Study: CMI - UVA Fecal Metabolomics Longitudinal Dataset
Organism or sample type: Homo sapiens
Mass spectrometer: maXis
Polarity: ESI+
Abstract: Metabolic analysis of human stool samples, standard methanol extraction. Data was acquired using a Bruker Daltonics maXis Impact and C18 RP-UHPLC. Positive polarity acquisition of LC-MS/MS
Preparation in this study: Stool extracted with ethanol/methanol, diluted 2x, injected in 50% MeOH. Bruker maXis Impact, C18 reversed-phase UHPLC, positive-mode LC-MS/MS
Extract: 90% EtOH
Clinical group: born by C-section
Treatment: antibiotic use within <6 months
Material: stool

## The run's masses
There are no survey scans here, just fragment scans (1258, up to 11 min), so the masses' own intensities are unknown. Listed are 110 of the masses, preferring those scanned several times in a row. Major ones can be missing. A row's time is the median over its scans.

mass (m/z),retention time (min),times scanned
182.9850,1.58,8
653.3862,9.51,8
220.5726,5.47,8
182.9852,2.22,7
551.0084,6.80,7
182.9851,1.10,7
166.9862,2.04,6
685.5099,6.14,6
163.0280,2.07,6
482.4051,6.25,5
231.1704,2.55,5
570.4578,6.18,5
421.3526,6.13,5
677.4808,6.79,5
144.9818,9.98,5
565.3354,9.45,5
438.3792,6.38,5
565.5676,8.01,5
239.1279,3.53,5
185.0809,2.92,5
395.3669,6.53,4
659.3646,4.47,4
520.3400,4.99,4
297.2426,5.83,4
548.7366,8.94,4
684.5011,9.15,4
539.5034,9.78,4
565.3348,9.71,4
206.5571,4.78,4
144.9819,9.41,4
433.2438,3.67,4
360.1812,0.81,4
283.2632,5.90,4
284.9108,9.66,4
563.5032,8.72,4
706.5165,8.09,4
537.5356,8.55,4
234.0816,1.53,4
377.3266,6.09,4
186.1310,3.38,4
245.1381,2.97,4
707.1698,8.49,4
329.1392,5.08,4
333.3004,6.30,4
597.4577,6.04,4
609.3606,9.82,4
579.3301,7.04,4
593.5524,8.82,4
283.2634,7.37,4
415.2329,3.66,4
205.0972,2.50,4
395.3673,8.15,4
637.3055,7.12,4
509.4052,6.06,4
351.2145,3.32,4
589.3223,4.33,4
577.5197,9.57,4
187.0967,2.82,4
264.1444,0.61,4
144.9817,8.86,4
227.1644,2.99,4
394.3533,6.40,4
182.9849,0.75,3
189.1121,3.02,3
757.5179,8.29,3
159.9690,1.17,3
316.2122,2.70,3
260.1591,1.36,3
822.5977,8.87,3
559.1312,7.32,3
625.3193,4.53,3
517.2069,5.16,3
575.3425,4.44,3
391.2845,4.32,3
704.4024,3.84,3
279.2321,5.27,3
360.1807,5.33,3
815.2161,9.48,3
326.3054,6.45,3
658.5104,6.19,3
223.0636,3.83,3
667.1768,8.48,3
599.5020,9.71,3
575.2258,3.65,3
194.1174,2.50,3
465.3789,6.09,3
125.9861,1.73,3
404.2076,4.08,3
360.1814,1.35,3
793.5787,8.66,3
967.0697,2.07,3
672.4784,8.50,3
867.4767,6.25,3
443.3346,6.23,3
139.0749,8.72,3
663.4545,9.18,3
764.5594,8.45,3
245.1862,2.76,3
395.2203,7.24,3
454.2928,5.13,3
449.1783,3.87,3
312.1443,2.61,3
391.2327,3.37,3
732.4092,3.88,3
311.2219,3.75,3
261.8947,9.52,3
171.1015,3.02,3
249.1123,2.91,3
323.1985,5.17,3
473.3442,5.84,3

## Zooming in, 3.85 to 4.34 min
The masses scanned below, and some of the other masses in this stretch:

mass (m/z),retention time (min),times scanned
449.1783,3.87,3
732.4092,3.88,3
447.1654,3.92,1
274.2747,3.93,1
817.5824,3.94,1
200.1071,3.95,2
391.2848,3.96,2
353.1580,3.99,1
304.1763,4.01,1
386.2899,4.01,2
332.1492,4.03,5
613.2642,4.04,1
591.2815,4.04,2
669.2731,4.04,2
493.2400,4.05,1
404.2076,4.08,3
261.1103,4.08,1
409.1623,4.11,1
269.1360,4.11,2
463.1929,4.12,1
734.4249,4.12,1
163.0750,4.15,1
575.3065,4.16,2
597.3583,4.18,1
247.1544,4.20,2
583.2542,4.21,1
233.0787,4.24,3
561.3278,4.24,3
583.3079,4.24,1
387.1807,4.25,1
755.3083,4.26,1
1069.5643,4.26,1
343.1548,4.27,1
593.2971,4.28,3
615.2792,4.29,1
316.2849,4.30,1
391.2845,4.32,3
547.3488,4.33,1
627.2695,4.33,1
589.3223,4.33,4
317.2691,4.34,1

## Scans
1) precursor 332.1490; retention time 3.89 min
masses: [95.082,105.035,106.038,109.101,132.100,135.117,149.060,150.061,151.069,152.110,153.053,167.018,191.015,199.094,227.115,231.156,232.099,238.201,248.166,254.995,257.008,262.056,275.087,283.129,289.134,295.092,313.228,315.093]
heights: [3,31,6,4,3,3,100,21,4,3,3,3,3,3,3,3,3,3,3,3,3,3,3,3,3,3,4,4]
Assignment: Ion formula C18H22NO5+; adduct and structure open. A better scan would help confirm this. Confidence 0.95.
Fragment ions: 149.060: C9H9O2+ loss of C9H13NO3; 109.101: C8H13+

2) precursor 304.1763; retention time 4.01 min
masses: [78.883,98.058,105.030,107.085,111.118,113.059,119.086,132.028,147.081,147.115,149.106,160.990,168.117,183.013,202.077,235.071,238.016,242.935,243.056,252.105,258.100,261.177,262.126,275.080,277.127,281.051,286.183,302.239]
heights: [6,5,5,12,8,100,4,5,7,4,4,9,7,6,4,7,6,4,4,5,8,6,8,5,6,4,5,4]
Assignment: Best ion formula, uncertain: C14H26NO6+. A better scan would help confirm this. Confidence 0.77.
Fragment ions: 147.081: C10H11O+; 132.028: C4H6NO4+ loss of C10H20O2; 119.086: C9H11+; 113.059: C6H9O2+ loss of C8H17NO4; 107.085: C8H11+ loss of C6H15NO6

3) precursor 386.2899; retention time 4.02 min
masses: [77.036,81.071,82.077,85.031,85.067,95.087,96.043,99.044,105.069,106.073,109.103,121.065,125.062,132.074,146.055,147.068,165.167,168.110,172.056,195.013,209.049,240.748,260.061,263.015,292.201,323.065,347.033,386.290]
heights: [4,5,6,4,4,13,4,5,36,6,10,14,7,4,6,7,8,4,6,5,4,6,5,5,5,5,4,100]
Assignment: Best ion formula, uncertain: C21H40NO5+.

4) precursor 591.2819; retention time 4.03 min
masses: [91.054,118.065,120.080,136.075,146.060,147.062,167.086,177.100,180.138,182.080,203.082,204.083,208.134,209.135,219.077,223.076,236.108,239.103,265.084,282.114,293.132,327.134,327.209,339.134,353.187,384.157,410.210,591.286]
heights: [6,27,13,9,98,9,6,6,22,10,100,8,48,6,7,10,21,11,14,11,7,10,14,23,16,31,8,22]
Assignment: Best ion formula, uncertain: C32H39N4O7+. Confidence 0.54.
Fragment ions: 591.286: precursor; 410.210: C28H28NO2+ loss of C4H11N3O5; 384.157: C23H20N4O2+•; 353.187: C24H23N3+•; 339.134: C19H19N2O4+; 293.132: C23H17+; 282.114: C20H14N2+•; 265.084: C17H13O3+; 239.103: C11H15N2O4+; 223.076: C15H11O2+; 208.134: C12H18NO2+; 203.082: C11H11N2O2+; 182.080: C9H12NO3+; 180.138: C11H18NO+; 167.086: C13H11+; 146.060: C9H8NO+; 136.075: C8H10NO+; 120.080: C8H10N+; 118.065: C8H8N+; 91.054: C7H7+

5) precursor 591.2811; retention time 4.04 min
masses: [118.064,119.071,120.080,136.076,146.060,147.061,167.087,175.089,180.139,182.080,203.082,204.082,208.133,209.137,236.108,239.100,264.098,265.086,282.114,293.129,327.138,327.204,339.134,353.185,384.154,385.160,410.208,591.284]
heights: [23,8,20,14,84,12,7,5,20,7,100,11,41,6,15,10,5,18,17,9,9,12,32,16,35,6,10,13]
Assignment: Best ion formula, uncertain: C32H39N4O7+. Confidence 0.54.
Fragment ions: 591.284: precursor; 384.154: C20H22N3O5+; 353.185: C21H25N2O3+; 327.204: C17H29NO5+•; 327.138: C23H19O2+; 282.114: C20H14N2+•; 265.086: C17H13O3+; 264.098: C12H14N3O4+; 208.133: C12H18NO2+; 182.080: C9H12NO3+; 146.060: C9H8NO+; 136.076: C8H10NO+; 120.080: C8H10N+; 119.071: C5H11O3+; 118.064: C8H8N+

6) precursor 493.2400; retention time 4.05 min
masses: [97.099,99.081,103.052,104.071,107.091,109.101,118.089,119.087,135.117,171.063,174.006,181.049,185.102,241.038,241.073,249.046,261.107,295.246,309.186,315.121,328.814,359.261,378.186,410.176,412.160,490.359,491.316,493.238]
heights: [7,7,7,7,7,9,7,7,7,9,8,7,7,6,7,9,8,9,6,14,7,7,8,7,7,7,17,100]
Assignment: Best ion formula, uncertain: C24H38NaO9+. Another ion of the same compound would help confirm this.

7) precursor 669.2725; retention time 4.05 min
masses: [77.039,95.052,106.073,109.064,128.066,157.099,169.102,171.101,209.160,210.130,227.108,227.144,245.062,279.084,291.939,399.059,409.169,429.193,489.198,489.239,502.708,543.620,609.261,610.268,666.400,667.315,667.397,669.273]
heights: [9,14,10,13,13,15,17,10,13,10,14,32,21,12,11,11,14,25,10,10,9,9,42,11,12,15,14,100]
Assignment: Low-mass fragments fit 171.101 C9H15O3+, 109.064 C7H9O+, 77.039 C6H5+.

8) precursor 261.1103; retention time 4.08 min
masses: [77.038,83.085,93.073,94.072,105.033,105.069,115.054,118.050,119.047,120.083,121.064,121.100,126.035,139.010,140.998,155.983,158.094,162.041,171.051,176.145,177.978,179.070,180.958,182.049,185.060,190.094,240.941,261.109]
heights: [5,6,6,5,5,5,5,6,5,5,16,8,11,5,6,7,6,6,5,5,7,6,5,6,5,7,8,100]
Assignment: Low-mass fragments fit 121.064 C8H9O+, 115.054 C9H7+, 105.069 C8H9+, 83.085 C6H11+.

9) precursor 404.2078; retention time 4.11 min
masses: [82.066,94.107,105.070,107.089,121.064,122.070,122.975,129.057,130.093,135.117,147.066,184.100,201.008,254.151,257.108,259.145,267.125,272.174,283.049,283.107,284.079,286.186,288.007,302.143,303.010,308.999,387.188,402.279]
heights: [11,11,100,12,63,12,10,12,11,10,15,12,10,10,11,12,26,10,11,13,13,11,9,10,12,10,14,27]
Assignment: Best ion formula, uncertain: C22H30NO6+. A better scan would help confirm this.

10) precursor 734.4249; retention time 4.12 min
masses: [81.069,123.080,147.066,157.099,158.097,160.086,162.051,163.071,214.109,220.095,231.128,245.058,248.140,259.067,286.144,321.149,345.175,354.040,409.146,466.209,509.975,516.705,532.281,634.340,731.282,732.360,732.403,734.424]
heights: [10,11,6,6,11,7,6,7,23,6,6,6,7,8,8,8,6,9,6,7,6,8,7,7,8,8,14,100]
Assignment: Low-mass fragments fit 160.086 C9H10N3+, 147.066 C7H7N4+, 123.080 C8H11O+, 81.069 C6H9+.

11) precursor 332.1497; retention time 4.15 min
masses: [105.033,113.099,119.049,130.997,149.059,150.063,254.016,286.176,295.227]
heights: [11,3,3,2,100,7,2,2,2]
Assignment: Ion formula C18H22NO5+; adduct and structure open. A better scan would help confirm this. Confidence 0.95.
Fragment ions: 149.059: C9H9O2+ loss of C9H13NO3; 105.033: C7H5O+

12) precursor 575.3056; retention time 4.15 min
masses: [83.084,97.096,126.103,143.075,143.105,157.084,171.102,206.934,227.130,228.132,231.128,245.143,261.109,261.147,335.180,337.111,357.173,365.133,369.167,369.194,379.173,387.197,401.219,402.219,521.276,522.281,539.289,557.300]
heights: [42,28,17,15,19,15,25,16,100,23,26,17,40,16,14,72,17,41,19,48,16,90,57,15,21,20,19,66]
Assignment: Ion formula C28H47O12+; adduct and structure open. A better scan would help confirm this. Some main peaks are unassigned, so the spectrum may be mixed.

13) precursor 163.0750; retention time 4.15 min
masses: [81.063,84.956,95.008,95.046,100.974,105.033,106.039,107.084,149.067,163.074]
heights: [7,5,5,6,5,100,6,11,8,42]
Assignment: Best ion formula, uncertain: C10H11O2+. Confidence 0.65.
Fragment ions: 163.074: precursor; 105.033: C7H5O+ loss of C3H6O
Ranked candidates for C10H12O3 [M+H-H2O]+: CC(C)C(=O)c1ccc(O)c(O)c1: 16%; none of these: 84%

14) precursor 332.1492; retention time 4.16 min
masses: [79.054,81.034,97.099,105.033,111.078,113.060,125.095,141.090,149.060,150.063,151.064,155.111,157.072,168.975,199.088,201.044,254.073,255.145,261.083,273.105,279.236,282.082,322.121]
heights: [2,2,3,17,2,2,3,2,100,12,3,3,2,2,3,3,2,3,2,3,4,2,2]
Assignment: Ion formula C18H22NO5+; adduct and structure open. A better scan would help confirm this. Confidence 0.95.
Fragment ions: 149.060: C9H9O2+ loss of C9H13NO3; 105.033: C7H5O+

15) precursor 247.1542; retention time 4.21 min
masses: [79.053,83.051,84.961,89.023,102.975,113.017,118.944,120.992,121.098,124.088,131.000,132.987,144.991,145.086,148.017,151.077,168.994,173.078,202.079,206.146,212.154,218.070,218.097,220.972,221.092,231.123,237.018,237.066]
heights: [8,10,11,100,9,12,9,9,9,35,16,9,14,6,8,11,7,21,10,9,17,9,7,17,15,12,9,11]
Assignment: C12H23O5+; most likely C12H22O5 as [M+H]+. No structure assigned. Some main peaks are unassigned, so the spectrum may be mixed.

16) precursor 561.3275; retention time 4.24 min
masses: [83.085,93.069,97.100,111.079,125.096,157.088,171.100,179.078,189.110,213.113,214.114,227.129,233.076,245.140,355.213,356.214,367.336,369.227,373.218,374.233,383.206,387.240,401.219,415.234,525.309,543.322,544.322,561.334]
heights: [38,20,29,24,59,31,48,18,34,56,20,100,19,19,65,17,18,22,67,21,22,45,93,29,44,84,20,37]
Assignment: Ion formula C28H49O11+; adduct and structure open. A better scan would help confirm this.

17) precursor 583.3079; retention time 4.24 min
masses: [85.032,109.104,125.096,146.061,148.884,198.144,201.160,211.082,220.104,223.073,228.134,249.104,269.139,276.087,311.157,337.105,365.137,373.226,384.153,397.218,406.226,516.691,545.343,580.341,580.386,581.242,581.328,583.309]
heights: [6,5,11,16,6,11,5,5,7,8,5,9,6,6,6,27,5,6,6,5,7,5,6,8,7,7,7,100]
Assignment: Best ion formula, uncertain: C28H48NaO11+. Another ion of the same compound would help confirm this.

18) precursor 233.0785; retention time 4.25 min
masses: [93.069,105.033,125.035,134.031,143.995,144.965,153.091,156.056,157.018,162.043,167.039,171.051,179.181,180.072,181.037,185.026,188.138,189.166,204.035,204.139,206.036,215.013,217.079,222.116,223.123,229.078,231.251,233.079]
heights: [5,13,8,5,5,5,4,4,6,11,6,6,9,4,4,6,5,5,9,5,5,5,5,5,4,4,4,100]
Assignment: Best ion formula, uncertain: C11H14NaO4+.

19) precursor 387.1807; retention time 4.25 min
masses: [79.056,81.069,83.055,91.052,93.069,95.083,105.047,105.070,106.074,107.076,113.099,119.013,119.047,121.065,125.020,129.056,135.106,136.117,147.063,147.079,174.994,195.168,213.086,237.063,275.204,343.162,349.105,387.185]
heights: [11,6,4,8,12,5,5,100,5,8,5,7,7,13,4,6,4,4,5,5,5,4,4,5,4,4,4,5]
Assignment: Tentatively Cc1ccc(C2OC3COC(c4ccc(C)cc4)OC3C(C(O)CO)O2)cc1 (C22H26O6, [M+H]+). Confidence 0.50.
Fragment ions: 147.079: C10H11O+; 121.065: C8H9O+; 105.070: C8H9+; 93.069: C7H9+; 81.069: C6H9+
Ranked candidates for C22H26O6 [M+H]+: Cc1ccc(C2OC3COC(c4ccc(C)cc4)OC3C(C(O)CO)O2)cc1: 50%; Cc1cccc(C2OC3COC(c4cccc(C)c4)OC3C(C(O)CO)O2)c1: 9%; Cc1ccc(C2OC3COC(c4ccccc4C)OC3C(C(O)CO)O2)cc1: 3%; none of these: 38%

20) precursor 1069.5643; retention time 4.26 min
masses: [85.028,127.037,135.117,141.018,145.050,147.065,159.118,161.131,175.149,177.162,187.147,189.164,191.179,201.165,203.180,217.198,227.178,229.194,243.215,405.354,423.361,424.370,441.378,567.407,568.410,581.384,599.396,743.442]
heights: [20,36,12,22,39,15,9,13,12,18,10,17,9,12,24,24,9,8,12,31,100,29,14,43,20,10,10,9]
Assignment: Low-mass fragments fit 147.065 C6H11O4+, 145.050 C6H9O4+, 141.018 C6H5O4+.

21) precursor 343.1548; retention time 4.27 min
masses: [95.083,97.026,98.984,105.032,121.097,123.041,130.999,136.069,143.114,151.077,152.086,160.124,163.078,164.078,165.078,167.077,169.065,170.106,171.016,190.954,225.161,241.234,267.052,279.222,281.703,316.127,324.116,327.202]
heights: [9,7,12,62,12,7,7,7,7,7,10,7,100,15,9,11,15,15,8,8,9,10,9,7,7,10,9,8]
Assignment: Best ion formula, uncertain: C20H23O5+. Some main peaks are unassigned, so the spectrum may be mixed.

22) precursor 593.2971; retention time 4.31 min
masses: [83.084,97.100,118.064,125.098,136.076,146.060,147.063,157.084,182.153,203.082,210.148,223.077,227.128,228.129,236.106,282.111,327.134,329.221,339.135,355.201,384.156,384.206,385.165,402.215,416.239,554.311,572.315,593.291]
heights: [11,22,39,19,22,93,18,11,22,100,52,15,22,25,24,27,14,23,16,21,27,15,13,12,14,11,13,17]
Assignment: Best ion formula, uncertain: C32H41N4O7+. Confidence 0.87.
Fragment ions: 593.291: precursor; 416.239: C19H34N3O7+ loss of C13H7N; 402.215: C22H30N2O5+•; 385.165: C23H21N4O2+; 384.206: C25H26N3O+; 384.156: C22H24O6+•; 355.201: C21H27N2O3+; 329.221: C20H29N2O2+; 327.134: C18H19N2O4+; 282.111: C17H16NO3+; 236.106: C16H14NO+; 227.128: C13H15N4+; 210.148: C12H20NO2+; 182.153: C11H20NO+; 146.060: C9H8NO+; 136.076: C8H10NO+; 118.064: C8H8N+; 83.084: C6H11+

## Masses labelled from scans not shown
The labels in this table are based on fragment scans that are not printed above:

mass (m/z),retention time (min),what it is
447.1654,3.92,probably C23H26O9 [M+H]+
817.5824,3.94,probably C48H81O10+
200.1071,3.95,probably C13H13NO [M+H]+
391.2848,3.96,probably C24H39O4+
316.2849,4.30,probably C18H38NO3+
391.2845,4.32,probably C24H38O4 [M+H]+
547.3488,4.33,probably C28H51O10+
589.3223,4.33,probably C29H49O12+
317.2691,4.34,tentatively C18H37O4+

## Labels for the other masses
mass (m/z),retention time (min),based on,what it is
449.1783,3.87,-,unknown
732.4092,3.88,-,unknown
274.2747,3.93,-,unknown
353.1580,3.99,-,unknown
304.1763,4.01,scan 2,tentatively C14H26NO6+
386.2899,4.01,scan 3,tentatively C21H40NO5+
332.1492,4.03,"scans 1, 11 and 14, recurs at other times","probably C18H22NO5+ (perhaps background, or a peak's tail)"
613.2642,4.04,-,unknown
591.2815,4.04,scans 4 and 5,tentatively C32H39N4O7+
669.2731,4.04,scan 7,unknown
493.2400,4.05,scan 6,tentatively C24H38NaO9+
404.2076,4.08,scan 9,tentatively C22H30NO6+
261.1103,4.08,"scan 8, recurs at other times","unknown (perhaps background, or a peak's tail)"
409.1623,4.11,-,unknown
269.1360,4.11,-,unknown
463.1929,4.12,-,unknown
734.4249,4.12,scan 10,unknown
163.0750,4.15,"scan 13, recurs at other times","tentatively C10H11O2+ (perhaps background, or a peak's tail)"
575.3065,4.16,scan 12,probably C28H47O12+ (the spectrum may be mixed)
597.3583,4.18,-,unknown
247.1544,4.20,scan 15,probably C12H22O5 [M+H]+ (the spectrum may be mixed)
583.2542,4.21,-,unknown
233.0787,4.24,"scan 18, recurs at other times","tentatively C11H14NaO4+ (perhaps background, or a peak's tail)"
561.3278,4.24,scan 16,probably C28H49O11+
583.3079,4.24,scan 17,tentatively C28H48NaO11+
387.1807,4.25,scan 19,"tentatively Cc1ccc(C2OC3COC(c4ccc(C)cc4)OC3C(C(O)CO)O2)cc1, C22H26O6 [M+H]+"
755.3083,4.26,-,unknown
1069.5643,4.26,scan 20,unknown
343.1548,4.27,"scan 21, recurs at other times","tentatively C20H23O5+ (the spectrum may be mixed) (perhaps background, or a peak's tail)"
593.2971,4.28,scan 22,tentatively C32H41N4O7+
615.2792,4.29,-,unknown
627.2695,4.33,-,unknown